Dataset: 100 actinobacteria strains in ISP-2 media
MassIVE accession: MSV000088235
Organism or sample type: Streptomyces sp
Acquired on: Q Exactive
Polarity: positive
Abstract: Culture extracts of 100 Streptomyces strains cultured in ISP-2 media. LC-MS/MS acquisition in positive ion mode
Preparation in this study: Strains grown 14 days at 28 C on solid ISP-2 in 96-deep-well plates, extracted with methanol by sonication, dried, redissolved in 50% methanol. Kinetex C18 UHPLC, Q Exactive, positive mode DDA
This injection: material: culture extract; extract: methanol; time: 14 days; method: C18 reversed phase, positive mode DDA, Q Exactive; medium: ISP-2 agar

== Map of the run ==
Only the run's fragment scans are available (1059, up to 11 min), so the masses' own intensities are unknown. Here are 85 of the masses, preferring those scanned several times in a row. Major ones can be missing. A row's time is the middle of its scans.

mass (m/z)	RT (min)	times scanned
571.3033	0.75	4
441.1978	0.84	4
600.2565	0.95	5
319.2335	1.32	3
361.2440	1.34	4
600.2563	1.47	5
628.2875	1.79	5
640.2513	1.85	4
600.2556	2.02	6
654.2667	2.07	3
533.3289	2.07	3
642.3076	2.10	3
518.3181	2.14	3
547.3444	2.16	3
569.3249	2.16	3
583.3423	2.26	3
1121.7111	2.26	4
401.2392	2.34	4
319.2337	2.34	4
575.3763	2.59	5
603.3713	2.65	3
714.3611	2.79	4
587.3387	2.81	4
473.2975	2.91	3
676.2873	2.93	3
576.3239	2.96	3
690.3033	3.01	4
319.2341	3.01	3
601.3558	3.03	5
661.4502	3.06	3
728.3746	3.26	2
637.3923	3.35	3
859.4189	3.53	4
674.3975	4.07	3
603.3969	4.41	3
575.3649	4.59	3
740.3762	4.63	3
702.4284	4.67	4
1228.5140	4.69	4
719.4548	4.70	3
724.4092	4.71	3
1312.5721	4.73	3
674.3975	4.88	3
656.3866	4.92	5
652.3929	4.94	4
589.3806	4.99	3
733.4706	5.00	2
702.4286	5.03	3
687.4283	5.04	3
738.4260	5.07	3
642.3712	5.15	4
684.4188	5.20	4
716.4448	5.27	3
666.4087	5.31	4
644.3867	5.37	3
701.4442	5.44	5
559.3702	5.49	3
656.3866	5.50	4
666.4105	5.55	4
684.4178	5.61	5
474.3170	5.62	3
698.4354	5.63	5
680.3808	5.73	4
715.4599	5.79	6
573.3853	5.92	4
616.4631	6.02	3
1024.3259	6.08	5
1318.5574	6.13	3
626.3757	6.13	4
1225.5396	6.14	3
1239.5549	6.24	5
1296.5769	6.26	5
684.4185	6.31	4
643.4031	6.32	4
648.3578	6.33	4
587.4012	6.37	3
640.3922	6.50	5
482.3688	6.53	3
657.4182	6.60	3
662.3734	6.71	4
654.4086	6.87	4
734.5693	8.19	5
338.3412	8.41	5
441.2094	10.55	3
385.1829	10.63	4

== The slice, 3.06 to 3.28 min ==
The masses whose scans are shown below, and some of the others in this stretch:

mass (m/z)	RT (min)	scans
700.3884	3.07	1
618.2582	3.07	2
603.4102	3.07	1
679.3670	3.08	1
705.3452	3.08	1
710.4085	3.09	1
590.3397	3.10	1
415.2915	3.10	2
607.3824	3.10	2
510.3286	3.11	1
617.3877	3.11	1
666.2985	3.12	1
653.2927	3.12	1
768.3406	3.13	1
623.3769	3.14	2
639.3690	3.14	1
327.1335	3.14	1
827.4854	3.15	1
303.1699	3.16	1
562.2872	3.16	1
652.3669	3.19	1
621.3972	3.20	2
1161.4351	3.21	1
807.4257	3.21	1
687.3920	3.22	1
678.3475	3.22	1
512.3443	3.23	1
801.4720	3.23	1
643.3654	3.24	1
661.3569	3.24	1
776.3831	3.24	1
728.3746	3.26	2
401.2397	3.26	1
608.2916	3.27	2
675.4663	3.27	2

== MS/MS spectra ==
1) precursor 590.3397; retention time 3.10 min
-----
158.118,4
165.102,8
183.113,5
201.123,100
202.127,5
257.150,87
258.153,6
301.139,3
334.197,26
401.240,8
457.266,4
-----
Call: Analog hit: MFO-1 | CC(=O)N(O)CCCCCN=C(O)CCC(=O)N(O)CCCCCN=C(O)CCC(=O)N(O)CCCCC(=O)O | [M+H]+ | delta +14.0157 | +CH2. Likely C26H47N5O10, observed as [M+H]+. The scaffold is a hypothesis.
Annotated peaks: 158.118 = C8H16NO2+; 165.102 = C9H13N2O+; 183.113 = C9H15N2O2+; 257.150 = C12H21N2O4+; 301.139 = C13H21N2O6+; 334.197 = C14H28N3O6+; 457.266 = C21H37N4O7+ loss of C5H11NO3

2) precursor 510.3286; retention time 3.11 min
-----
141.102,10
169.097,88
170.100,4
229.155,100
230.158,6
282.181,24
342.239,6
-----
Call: Ion C25H44N5O6+, likely [M+H]+ of C25H43N5O6; structure open. Estimated probability 0.95. Likely class: Polypeptides.
Annotated peaks: 141.102 = C7H13N2O+; 169.097 = C8H13N2O2+; 229.155 = C11H21N2O3+; 282.181 = C14H24N3O3+; 342.239 = C17H32N3O4+ loss of C8H12N2O2

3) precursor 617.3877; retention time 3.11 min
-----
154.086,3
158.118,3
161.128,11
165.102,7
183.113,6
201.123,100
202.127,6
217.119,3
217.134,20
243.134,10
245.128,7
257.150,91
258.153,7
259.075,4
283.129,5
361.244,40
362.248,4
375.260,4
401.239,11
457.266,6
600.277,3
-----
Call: Ion C28H53N6O9+, likely [M+H]+ of C28H52N6O9; structure open. Estimated probability 0.99. Likely class: Fatty Acyls.
Annotated peaks: 161.128 = C7H17N2O2+; 165.102 = C9H13N2O+; 183.113 = C9H15N2O2+; 217.134 = C13H17N2O+; 243.134 = C11H19N2O4+; 245.128 = C14H17N2O2+; 257.150 = C12H21N2O4+; 283.129 = C13H19N2O5+; 361.244 = C16H33N4O5+; 375.260 = C17H35N4O5+; 401.239 = C18H33N4O6+; 457.266 = C21H37N4O7+ loss of C7H16N2O2

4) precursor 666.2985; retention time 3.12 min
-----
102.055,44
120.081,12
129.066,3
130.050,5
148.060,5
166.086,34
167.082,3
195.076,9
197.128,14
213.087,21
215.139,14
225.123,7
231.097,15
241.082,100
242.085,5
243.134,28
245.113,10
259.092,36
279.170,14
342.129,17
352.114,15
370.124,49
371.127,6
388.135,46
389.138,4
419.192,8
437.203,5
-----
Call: Ion C30H44N5O12+, likely [M+H]+ of C30H43N5O12; structure open. Estimated probability 0.80.
Possible structures for C30H43N5O12 [M+H]+ (probability): CCC(C)C(NC(=O)C(CCC(=O)O)NC(=O)C(CCC(=O)O)NC(=O)C(CCC(=O)O)NC(=O)C(N)Cc1ccccc1)C(=O)O, p=0.12; CCC(C)C(NC(=O)C(CCC(=O)O)NC(=O)C(CCC(=O)O)NC(=O)CCC(N)C(=O)O)C(=O)NC(Cc1ccccc1)C(=O)O (in silico), p=0.08; none of these, p=0.80
Annotated peaks: 102.055 = C4H8NO2+; 120.081 = C8H10N+; 130.050 = C5H8NO3+; 148.060 = C5H10NO4+; 166.086 = C9H12NO2+; 195.076 = C9H11N2O3+; 197.128 = C10H17N2O2+; 213.087 = C9H13N2O4+; 215.139 = C10H19N2O3+; 225.123 = C11H17N2O3+; 231.097 = C9H15N2O5+; 241.082 = C10H13N2O5+; 243.134 = C11H19N2O4+; 245.113 = C10H17N2O5+; 259.092 = C10H15N2O6+; 279.170 = C15H23N2O3+; 352.114 = C15H18N3O7+; 370.124 = C15H20N3O8+; 388.135 = C15H22N3O9+

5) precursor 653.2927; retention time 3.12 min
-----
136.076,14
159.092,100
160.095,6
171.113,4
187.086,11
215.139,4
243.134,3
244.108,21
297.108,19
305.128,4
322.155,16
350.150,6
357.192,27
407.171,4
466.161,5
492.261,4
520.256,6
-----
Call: Ion C32H41N6O9+, likely [M+H]+ of C32H40N6O9; structure open. Estimated probability 0.99.
Possible structures for C32H40N6O9 [M+H]+ (probability): CC(C)CC(N)C(=O)NCC(=O)NC(Cc1c[nH]c2ccccc12)C(=O)NC(Cc1ccc(O)cc1)C(=O)NC(CC(=O)O)C(=O)O (in silico), p=0.07; CCC(C)C(N)C(=O)NCC(=O)NC(Cc1c[nH]c2ccccc12)C(=O)NC(Cc1ccc(O)cc1)C(=O)NC(CC(=O)O)C(=O)O (in silico), p=0.04; none of these, p=0.89
Annotated peaks: 136.076 = C8H10NO+; 159.092 = C10H11N2+; 187.086 = C11H11N2O+; 244.108 = C13H14N3O2+; 297.108 = C13H17N2O6+; 322.155 = C19H20N3O2+; 350.150 = C20H20N3O3+; 466.161 = C24H24N3O7+ loss of C8H17N3O2

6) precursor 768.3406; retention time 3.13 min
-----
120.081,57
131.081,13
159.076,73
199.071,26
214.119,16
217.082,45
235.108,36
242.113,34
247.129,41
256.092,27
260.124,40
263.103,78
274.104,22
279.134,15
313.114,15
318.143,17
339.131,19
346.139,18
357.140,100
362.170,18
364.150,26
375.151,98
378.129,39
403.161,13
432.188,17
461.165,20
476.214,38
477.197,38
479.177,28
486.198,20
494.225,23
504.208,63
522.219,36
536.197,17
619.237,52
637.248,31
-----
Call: Small ions: 159.076 C6H11N2O3+, 131.081 C5H11N2O2+, 120.081 C8H10N+. No confident formula. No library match.

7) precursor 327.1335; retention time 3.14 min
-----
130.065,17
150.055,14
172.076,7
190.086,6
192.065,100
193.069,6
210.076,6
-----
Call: Ion C18H19N2O4+, likely [M+H]+ of C18H18N2O4; structure open. Estimated probability 0.95.
Annotated peaks: 130.065 = C9H8N+ loss of C9H11NO4; 150.055 = C8H8NO2+ loss of C10H11NO2; 172.076 = C11H10NO+ loss of C7H9NO3; 190.086 = C11H12NO2+ loss of C7H7NO2; 192.065 = C10H10NO3+ loss of C8H9NO; 210.076 = C10H12NO4+ loss of C8H7N

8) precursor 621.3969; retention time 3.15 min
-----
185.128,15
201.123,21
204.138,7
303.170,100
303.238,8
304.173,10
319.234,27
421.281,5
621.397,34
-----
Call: Ion C31H53N6O7+, likely [M+H]+ of C31H52N6O7; structure open. Estimated probability 0.91. Likely class: Benzene and substituted derivatives.
Annotated peaks: 185.128 = C9H17N2O2+; 204.138 = C13H18NO+; 303.170 = C17H23N2O3+; 303.238 = C14H31N4O3+; 319.234 = C14H31N4O4+; 421.281 = C22H37N4O4+; 621.397 = C31H53N6O7+ precursor

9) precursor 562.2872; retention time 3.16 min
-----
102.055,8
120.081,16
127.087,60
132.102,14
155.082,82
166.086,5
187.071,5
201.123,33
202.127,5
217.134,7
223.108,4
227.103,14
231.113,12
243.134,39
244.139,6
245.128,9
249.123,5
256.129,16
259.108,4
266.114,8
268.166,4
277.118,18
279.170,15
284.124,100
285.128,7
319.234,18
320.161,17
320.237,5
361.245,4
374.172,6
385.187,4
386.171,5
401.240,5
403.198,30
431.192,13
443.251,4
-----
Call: Ion C27H40N5O8+, likely [M+H]+ of C27H39N5O8; structure open. Estimated probability 1.00. Likely class: Polypeptides.
Possible structures for C27H39N5O8 [M+H]+ (probability): CC(C)CC(NC(=O)C(Cc1ccccc1)NC(=O)C(CCC(=O)O)NC(=O)C1CCCN1C(=O)CN)C(=O)O (in silico), p=0.11; CCC(C)C(NC(=O)C(Cc1ccccc1)NC(=O)C(CCC(=O)O)NC(=O)C1CCCN1C(=O)CN)C(=O)O (in silico), p=0.04; none of these, p=0.85
Annotated peaks: 102.055 = C4H8NO2+; 120.081 = C8H10N+; 127.087 = C6H11N2O+; 132.102 = C6H14NO2+; 155.082 = C7H11N2O2+; 166.086 = C9H12NO2+; 187.071 = C7H11N2O4+; 217.134 = C13H17N2O+; 223.108 = C11H15N2O3+; 227.103 = C10H15N2O4+; 231.113 = C13H15N2O2+; 243.134 = C11H19N2O4+; 245.128 = C14H17N2O2+; 249.123 = C13H17N2O3+; 256.129 = C11H18N3O4+; 259.108 = C14H15N2O3+; 266.114 = C12H16N3O4+; 277.118 = C14H17N2O4+; 279.170 = C15H23N2O3+; 284.124 = C12H18N3O5+; 319.234 = C14H31N4O4+; 320.161 = C16H22N3O4+; 361.245 = C16H33N4O5+; 374.172 = C19H24N3O5+ loss of C8H16N2O3; 386.171 = C20H24N3O5+ loss of C7H16N2O3; 401.240 = C18H33N4O6+ loss of C9H7NO2; 403.198 = C20H27N4O5+ loss of C7H13NO3; 431.192 = C21H27N4O6+ loss of C6H13NO2

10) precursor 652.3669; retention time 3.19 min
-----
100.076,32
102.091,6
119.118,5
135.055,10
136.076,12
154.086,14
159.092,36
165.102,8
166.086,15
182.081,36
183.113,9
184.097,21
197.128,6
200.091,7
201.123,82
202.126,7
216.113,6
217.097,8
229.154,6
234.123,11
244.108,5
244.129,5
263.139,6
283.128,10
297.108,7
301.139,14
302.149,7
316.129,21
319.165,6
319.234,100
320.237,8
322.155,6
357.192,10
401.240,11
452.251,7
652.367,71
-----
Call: Small ions: 159.092 C10H11N2+, 119.118 C5H15N2O+, 102.091 C5H12NO+, 100.076 C5H10NO+. No confident formula. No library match.

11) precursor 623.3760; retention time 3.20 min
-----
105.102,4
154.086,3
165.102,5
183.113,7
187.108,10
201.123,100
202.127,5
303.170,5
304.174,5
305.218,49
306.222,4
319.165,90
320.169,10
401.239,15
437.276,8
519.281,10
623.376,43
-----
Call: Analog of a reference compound (CC(=O)N(O)CCCCNC(=O)CCC(=O)N(O)CCCCCNC(=O)CCC(=O)N(O)CCCCCN); mass difference +76.0313, +C6H4. That gives C30H50N6O8 ([M+H]+). The scaffold is a hypothesis.
Annotated peaks: 105.102 = C4H13N2O+; 154.086 = C8H12NO2+; 165.102 = C9H13N2O+; 183.113 = C9H15N2O2+; 187.108 = C8H15N2O3+; 305.218 = C13H29N4O4+; 401.239 = C18H33N4O6+; 437.276 = C22H37N4O5+ loss of C8H14N2O3; 623.376 = C30H51N6O8+ precursor

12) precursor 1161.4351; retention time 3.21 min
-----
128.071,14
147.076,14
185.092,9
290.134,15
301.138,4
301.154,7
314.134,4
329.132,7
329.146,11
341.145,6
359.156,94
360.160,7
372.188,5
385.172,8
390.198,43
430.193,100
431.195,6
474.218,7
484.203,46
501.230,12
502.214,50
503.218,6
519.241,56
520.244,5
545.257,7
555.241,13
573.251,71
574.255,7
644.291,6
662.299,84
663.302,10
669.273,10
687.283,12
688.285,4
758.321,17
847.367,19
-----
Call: Small ions: 147.076 C5H11N2O3+, 128.071 C6H10NO2+. No confident formula. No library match.

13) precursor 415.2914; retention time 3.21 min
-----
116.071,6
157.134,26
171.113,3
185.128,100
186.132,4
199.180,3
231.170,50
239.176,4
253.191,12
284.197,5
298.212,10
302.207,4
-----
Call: Ion C20H39N4O5+, likely [M+H]+ of C20H38N4O5; structure open. Estimated probability 0.97.
Annotated peaks: 116.071 = C5H10NO2+; 157.134 = C8H17N2O+; 185.128 = C9H17N2O2+; 231.170 = C11H23N2O3+ loss of C9H16N2O2; 239.176 = C13H23N2O2+ loss of C7H16N2O3; 253.191 = C14H25N2O2+ loss of C6H14N2O3; 284.197 = C14H26N3O3+ loss of C6H13NO2; 298.212 = C15H28N3O3+ loss of C5H11NO2

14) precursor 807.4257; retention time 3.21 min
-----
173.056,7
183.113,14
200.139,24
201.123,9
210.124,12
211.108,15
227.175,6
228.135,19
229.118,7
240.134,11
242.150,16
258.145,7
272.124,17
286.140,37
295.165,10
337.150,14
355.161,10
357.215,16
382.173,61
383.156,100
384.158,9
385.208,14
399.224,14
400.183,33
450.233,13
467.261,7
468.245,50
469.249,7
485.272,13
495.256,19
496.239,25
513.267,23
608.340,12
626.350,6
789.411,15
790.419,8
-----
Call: Small ions: 173.056 C6H9N2O4+. No confident formula. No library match.

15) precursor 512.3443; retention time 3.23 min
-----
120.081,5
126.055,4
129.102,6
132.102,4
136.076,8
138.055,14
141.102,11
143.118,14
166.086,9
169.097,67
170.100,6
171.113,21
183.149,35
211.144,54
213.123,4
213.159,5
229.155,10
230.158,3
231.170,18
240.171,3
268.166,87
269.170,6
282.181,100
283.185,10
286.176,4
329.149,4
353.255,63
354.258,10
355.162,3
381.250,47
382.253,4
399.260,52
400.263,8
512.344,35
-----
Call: Ion C25H46N5O6+, likely [M+H]+ of C25H45N5O6; structure open. Estimated probability 1.00. Likely class: Polypeptides.
Annotated peaks: 120.081 = C8H10N+; 129.102 = C6H13N2O+; 136.076 = C8H10NO+; 138.055 = C7H8NO2+; 141.102 = C7H13N2O+; 143.118 = C7H15N2O+; 166.086 = C9H12NO2+; 169.097 = C8H13N2O2+; 171.113 = C8H15N2O2+; 183.149 = C10H19N2O+; 211.144 = C11H19N2O2+; 213.123 = C10H17N2O3+; 213.159 = C11H21N2O2+; 229.155 = C11H21N2O3+; 231.170 = C11H23N2O3+; 268.166 = C13H22N3O3+; 282.181 = C14H24N3O3+; 286.176 = C13H24N3O4+; 353.255 = C18H33N4O3+ loss of C7H13NO3; 381.250 = C19H33N4O4+ loss of C6H13NO2; 399.260 = C19H35N4O5+ loss of C6H11NO; 512.344 = C25H46N5O6+ precursor

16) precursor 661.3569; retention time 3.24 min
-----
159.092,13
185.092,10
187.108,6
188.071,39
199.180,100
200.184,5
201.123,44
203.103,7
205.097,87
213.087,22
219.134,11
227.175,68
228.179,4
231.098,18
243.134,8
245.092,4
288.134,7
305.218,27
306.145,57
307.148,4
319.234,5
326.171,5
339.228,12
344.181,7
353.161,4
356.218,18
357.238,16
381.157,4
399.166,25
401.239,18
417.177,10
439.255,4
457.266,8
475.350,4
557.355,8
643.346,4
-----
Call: Tentative composition C32H49N6O9+. Estimated probability 0.82.
Annotated peaks: 159.092 = C10H11N2+; 185.092 = C8H13N2O3+; 187.108 = C8H15N2O3+; 188.071 = C11H10NO2+; 199.180 = C11H23N2O+; 203.103 = C8H15N2O4+; 205.097 = C11H13N2O2+; 213.087 = C9H13N2O4+; 219.134 = C9H19N2O4+; 227.175 = C12H23N2O2+; 231.098 = C9H15N2O5+; 243.134 = C11H19N2O4+; 245.092 = C13H13N2O3+; 288.134 = C15H18N3O3+; 305.218 = C13H29N4O4+; 306.145 = C15H20N3O4+; 319.234 = C14H31N4O4+; 326.171 = C15H24N3O5+; 344.181 = C15H26N3O6+; 356.218 = C17H30N3O5+; 401.239 = C18H33N4O6+; 417.177 = C20H25N4O6+; 439.255 = C21H35N4O6+; 457.266 = C21H37N4O7+; 643.346 = C32H47N6O8+ loss of H2O

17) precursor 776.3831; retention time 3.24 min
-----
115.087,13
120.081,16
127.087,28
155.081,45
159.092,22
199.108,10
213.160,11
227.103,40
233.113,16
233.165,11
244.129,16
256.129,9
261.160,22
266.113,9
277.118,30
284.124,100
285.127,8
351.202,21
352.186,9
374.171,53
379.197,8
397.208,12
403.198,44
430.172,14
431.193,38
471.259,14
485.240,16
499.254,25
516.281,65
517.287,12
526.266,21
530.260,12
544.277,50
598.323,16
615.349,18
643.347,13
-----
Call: Tentative composition C36H54N7O12+. Estimated probability 0.77.
Possible structures for C36H53N7O12 [M+H]+ (probability): CC(C)CC(NC(=O)C(Cc1ccccc1)NC(=O)C(CCC(=O)O)NC(=O)C1CCCN1C(=O)CN)C(=O)NC(CC(=O)O)C(=O)NC(C(=O)O)C(C)C, p=0.19; none of these, p=0.81
Annotated peaks: 115.087 = C5H11N2O+; 120.081 = C8H10N+; 127.087 = C6H11N2O+; 155.081 = C7H11N2O2+; 159.092 = C10H11N2+; 199.108 = C9H15N2O3+; 213.160 = C11H21N2O2+; 227.103 = C10H15N2O4+; 233.113 = C9H17N2O5+; 233.165 = C14H21N2O+; 244.129 = C10H18N3O4+; 256.129 = C11H18N3O4+; 261.160 = C15H21N2O2+; 266.113 = C12H16N3O4+; 643.347 = C32H47N6O8+ loss of C4H7NO4

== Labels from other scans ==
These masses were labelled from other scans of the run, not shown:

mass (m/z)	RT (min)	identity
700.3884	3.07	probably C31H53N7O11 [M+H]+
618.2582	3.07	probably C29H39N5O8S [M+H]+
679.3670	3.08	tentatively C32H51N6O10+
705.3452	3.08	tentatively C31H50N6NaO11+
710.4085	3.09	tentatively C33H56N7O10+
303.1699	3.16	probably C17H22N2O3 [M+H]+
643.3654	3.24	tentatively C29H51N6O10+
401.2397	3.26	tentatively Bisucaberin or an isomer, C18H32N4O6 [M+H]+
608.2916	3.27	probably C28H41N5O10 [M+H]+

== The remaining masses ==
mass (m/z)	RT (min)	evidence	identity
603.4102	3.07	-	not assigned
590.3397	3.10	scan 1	probably C26H47N5O10 [M+H]+
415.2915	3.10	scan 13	probably C20H38N4O5 [M+H]+
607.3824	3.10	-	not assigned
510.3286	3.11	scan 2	probably C25H43N5O6 [M+H]+
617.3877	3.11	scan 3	probably C28H52N6O9 [M+H]+
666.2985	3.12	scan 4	probably C30H43N5O12 [M+H]+
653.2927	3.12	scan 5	probably C32H40N6O9 [M+H]+
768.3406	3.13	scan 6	not assigned
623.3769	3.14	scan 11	probably C30H50N6O8 [M+H]+
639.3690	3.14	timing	probably [M+Na]+ of the molecule that gives 617.3877 (C28H52N6O9)
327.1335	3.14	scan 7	probably C18H18N2O4 [M+H]+
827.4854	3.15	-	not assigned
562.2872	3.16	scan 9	probably C27H39N5O8 [M+H]+
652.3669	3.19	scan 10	not assigned
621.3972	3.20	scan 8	probably C31H52N6O7 [M+H]+
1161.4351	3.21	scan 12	not assigned
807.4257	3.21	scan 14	not assigned
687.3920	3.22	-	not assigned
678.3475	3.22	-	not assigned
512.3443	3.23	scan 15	probably C25H45N5O6 [M+H]+
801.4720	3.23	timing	probably [2M+H]+ of the molecule that gives 401.2397 (tentatively Bisucaberin or an isomer)
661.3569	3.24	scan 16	tentatively C32H49N6O9+
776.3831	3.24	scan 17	tentatively C36H54N7O12+
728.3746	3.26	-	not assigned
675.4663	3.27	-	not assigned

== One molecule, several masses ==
- At 3.11 min, 2 masses probably come from one molecule, C28H52N6O9: 617.3877 [M+H]+ and 639.3690 [M+Na]+.
- At 3.26 min, 2 masses probably come from one molecule, tentatively Bisucaberin or an isomer (C18H32N4O6): 401.2397 [M+H]+ and 801.4720 [2M+H]+.